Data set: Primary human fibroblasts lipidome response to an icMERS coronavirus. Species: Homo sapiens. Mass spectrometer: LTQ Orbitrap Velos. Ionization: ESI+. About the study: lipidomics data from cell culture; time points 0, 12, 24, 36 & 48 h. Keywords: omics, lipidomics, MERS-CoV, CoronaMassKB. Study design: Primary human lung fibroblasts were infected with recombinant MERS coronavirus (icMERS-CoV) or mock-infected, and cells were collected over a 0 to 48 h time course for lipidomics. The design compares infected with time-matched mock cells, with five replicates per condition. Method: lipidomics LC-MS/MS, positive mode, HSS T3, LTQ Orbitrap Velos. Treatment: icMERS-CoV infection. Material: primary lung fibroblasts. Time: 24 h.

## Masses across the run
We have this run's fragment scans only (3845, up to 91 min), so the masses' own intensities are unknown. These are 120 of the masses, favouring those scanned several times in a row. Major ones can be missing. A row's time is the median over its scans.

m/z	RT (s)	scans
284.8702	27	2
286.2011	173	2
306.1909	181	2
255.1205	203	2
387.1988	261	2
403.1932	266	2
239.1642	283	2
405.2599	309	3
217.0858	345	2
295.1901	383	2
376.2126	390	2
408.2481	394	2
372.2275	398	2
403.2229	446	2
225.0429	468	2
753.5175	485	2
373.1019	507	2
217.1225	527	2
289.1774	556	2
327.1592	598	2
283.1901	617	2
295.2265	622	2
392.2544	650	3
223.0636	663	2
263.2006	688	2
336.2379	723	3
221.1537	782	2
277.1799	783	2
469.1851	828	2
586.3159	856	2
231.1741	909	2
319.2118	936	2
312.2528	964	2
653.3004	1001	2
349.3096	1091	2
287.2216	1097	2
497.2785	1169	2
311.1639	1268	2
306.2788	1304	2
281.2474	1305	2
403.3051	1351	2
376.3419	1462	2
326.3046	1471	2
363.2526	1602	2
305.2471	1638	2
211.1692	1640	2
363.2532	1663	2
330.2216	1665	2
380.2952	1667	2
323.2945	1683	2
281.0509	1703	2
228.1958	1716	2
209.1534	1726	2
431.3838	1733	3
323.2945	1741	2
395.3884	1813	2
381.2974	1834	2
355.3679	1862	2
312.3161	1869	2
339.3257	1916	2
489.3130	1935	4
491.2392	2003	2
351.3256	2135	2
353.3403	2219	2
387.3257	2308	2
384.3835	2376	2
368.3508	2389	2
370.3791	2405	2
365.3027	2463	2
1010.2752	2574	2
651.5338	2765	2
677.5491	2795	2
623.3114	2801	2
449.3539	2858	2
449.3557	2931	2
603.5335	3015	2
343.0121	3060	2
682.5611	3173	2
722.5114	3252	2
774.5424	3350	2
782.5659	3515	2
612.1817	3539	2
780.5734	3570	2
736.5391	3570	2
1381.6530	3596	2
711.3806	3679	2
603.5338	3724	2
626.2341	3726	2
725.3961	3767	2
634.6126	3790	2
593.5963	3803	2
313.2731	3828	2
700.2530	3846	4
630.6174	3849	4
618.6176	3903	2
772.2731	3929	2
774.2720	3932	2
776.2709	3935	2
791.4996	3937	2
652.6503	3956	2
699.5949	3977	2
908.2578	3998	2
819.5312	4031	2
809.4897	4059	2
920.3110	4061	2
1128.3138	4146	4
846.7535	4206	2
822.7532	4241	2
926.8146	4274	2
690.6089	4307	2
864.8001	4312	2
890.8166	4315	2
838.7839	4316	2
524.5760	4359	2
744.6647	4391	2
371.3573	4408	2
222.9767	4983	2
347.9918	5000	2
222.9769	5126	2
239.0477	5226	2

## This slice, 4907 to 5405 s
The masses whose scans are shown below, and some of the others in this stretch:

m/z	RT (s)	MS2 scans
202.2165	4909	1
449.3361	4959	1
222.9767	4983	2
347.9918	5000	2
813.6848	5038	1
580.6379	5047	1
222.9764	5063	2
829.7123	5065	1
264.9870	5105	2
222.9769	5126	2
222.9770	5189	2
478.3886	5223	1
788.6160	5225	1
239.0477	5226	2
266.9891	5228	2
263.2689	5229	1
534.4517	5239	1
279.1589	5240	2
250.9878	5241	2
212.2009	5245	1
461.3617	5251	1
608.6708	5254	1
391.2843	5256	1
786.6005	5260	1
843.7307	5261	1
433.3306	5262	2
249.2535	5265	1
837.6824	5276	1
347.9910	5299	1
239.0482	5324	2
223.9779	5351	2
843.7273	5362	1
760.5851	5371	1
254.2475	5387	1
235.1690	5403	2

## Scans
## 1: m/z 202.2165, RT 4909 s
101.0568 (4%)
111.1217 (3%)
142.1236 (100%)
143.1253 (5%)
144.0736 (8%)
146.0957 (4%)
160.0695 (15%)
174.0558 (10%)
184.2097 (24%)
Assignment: Ion formula probably C12H28NO+. Some main peaks are unassigned, so the spectrum may be mixed.

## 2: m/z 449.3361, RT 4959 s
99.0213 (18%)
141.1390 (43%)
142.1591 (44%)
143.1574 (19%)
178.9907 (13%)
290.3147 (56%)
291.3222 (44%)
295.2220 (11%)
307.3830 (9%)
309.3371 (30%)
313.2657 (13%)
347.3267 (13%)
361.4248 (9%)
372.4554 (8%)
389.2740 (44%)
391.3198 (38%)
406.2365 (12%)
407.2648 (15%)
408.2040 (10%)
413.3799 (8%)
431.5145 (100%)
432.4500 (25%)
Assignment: Small ions: 142.1591 C9H20N+, 141.1390 C8H17N2+. No formula scored well. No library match.

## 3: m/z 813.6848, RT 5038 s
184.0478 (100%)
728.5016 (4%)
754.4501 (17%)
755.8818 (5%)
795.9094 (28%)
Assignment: Ion formula probably C47H94N2O6P+. A better scan would help confirm this.

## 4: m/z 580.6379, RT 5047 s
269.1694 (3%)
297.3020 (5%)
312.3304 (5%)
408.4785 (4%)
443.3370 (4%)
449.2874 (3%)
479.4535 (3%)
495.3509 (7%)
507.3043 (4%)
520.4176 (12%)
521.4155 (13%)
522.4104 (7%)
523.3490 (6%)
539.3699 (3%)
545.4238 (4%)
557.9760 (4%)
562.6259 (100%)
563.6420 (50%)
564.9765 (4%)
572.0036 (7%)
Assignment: Ion formula probably C39H82NO+. Estimated probability 0.83.
Peaks:
  562.6259 C39H80N+ loss of H2O

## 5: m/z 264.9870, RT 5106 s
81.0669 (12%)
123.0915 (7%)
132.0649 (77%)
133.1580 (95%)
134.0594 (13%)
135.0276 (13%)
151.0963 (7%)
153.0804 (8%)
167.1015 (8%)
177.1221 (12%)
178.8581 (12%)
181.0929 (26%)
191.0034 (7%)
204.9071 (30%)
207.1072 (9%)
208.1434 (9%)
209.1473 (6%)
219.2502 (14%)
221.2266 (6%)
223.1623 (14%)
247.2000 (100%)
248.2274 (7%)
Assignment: No formula scored well. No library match.

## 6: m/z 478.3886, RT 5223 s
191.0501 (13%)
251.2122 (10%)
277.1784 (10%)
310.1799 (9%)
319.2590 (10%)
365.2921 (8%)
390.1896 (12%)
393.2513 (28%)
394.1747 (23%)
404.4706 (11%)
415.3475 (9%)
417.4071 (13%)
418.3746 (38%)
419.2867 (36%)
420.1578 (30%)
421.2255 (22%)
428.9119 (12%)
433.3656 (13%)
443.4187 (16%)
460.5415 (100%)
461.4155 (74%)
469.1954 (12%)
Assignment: Ion formula probably C29H52NO4+. Some main peaks are unassigned, so the spectrum may be mixed.

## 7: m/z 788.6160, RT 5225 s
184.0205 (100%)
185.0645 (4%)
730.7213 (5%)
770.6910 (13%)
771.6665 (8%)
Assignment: Ion formula probably C44H87NO8P+.

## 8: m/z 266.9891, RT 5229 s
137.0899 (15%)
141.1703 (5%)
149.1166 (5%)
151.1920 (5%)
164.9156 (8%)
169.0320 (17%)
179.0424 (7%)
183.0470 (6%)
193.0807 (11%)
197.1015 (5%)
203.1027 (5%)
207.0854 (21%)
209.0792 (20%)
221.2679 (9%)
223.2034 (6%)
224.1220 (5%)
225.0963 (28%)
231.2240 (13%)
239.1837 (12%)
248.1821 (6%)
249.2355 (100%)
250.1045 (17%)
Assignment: Likely inorganic or metal-containing ion. A better scan would help confirm this. Estimated probability 0.78.

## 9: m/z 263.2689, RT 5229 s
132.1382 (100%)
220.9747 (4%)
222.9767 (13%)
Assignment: Ion formula probably C14H35N2O2+. Estimated probability 0.81.
Peaks:
  132.1382 C7H18NO+

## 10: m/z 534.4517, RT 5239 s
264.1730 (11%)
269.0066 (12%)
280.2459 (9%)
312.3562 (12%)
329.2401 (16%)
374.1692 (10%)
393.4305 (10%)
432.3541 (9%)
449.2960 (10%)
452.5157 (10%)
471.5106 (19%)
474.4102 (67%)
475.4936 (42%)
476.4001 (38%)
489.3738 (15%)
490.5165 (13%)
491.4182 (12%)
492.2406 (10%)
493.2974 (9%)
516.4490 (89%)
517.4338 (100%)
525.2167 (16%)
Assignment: Ion formula probably C33H60NO4+.

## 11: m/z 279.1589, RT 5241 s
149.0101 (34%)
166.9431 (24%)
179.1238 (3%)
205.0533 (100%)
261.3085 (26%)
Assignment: Ion formula C16H23O4+; adduct and structure open. A better scan would help confirm this. Some main peaks are unassigned, so the spectrum may be mixed.

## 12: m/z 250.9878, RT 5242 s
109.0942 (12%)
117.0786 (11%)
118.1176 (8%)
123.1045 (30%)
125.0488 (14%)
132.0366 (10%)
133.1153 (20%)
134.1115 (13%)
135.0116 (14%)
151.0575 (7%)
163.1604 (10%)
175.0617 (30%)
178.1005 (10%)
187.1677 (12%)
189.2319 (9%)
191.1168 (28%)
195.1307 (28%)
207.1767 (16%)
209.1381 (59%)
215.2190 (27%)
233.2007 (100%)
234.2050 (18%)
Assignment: Likely inorganic or metal-containing ion. A better scan would help confirm this. Estimated probability 0.78.

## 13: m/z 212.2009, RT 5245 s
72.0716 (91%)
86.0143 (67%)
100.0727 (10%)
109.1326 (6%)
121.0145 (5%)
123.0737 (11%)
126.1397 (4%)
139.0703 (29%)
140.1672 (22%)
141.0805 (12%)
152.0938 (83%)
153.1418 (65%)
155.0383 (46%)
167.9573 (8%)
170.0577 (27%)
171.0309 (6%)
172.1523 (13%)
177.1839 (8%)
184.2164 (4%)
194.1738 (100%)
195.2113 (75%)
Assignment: Ion formula probably C13H26NO+. Some main peaks are unassigned, so the spectrum may be mixed.

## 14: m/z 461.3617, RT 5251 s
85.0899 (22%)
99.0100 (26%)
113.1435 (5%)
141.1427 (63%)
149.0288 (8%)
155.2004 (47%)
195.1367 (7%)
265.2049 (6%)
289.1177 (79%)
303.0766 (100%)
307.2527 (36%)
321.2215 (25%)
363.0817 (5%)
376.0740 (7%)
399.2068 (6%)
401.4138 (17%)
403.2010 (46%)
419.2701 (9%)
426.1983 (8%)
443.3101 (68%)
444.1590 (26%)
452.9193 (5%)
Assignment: Ion formula probably C29H49O4+. A better scan would help confirm this. Some main peaks are unassigned, so the spectrum may be mixed.

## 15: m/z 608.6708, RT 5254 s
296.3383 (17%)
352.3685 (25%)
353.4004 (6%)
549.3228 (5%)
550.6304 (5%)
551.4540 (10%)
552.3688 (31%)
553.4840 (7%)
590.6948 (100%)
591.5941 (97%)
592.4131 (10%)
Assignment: Ion formula probably C41H86NO+. A better scan would help confirm this.

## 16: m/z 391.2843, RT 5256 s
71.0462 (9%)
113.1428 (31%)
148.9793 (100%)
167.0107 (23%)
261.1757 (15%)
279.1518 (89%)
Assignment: Ion formula probably C24H39O4+. A better scan would help confirm this. Some main peaks are unassigned, so the spectrum may be mixed.

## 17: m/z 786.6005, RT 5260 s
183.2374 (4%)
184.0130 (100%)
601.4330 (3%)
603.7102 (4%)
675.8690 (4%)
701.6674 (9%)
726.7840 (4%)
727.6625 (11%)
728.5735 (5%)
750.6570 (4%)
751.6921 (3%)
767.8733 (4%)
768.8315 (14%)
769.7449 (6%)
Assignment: Ion formula probably C44H85NO8P+. Estimated probability 0.68. Likely class: Glycerophospholipids.

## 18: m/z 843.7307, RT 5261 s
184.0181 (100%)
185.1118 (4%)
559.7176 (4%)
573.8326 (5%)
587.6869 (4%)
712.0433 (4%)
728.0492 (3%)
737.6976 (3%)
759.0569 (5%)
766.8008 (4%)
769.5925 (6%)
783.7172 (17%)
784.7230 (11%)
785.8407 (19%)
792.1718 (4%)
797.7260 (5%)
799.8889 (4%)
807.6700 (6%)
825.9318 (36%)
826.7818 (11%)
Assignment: Ion formula probably C49H100N2O6P+.

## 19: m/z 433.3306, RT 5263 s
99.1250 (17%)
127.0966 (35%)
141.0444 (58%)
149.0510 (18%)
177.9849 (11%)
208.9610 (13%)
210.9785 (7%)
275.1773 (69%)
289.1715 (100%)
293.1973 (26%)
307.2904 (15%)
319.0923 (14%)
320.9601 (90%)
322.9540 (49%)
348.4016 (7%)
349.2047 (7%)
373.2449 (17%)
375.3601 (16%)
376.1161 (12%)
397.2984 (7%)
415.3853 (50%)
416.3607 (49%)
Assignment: Ion formula probably C27H45O4+. A better scan would help confirm this. Some main peaks are unassigned, so the spectrum may be mixed.

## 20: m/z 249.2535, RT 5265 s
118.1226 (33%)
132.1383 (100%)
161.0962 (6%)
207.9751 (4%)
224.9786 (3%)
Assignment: Small ions: 132.1383 C7H18NO+, 118.1226 C6H16NO+. No formula scored well. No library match.

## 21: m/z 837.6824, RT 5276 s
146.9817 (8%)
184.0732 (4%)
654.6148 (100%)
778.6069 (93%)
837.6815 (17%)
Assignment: Likely the lipid SM 42:1;O2 (C47H95N2O6P, [M+Na]+). Estimated probability 0.80.
Peaks:
  146.9817 C2H5NaO4P+
  654.6148 C42H81NNaO2+
  778.6069 C44H86NNaO6P+ loss of C3H9N
  837.6815 C47H95N2NaO6P+ (precursor)

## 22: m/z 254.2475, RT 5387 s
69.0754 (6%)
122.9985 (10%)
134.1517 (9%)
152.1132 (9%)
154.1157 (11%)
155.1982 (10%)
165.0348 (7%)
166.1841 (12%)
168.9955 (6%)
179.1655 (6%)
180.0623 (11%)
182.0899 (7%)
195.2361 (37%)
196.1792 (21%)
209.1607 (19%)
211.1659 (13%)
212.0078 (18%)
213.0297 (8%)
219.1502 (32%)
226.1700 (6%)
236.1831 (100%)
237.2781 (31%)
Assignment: Ion formula probably C16H32NO+. A better scan would help confirm this. Some main peaks are unassigned, so the spectrum may be mixed.

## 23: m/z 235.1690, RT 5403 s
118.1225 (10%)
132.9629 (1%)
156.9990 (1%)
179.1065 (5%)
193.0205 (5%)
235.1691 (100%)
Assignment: Neutral losses: C4H8 to 179.1065. No formula scored well. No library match.

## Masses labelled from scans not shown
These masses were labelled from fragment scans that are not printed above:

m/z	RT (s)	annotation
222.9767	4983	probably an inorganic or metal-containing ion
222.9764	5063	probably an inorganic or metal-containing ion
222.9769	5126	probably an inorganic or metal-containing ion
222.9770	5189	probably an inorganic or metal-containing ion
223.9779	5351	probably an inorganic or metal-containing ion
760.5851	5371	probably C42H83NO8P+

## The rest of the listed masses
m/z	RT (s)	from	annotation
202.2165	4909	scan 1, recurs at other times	tentatively C12H28NO+ (the spectrum may be mixed) (perhaps background, or a peak's tail)
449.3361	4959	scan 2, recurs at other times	unlabelled (perhaps background, or a peak's tail)
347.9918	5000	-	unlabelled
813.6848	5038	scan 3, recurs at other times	tentatively C47H94N2O6P+ (perhaps background, or a peak's tail)
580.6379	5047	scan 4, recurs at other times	tentatively C39H82NO+ (perhaps background, or a peak's tail)
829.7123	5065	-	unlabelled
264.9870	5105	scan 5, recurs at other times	unlabelled (perhaps background, or a peak's tail)
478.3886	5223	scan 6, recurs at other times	tentatively C29H52NO4+ (the spectrum may be mixed) (perhaps background, or a peak's tail)
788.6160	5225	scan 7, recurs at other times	tentatively C44H87NO8P+ (perhaps background, or a peak's tail)
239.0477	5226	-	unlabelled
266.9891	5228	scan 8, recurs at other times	probably an inorganic or metal-containing ion (perhaps background, or a peak's tail)
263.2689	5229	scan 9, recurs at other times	tentatively C14H35N2O2+ (perhaps background, or a peak's tail)
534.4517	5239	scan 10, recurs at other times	tentatively C33H60NO4+ (perhaps background, or a peak's tail)
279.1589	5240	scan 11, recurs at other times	probably C16H23O4+ (the spectrum may be mixed) (perhaps background, or a peak's tail)
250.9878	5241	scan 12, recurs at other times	probably an inorganic or metal-containing ion (perhaps background, or a peak's tail)
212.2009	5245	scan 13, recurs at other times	tentatively C13H26NO+ (the spectrum may be mixed) (perhaps background, or a peak's tail)
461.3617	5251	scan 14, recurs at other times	tentatively C29H49O4+ (the spectrum may be mixed) (perhaps background, or a peak's tail)
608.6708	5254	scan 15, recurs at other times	tentatively C41H86NO+ (perhaps background, or a peak's tail)
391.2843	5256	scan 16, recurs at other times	tentatively C24H39O4+ (the spectrum may be mixed) (perhaps background, or a peak's tail)
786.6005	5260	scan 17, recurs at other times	tentatively C44H85NO8P+ (perhaps background, or a peak's tail)
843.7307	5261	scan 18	tentatively C49H100N2O6P+
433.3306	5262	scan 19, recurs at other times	tentatively C27H45O4+ (the spectrum may be mixed) (perhaps background, or a peak's tail)
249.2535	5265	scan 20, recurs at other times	unlabelled (perhaps background, or a peak's tail)
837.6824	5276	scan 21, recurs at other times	likely SM 42:1;O2, C47H95N2O6P [M+Na]+ (perhaps background, or a peak's tail)
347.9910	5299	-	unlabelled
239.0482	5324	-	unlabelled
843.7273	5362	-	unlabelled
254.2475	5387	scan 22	tentatively C16H32NO+ (the spectrum may be mixed)
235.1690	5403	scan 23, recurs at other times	unlabelled (perhaps background, or a peak's tail)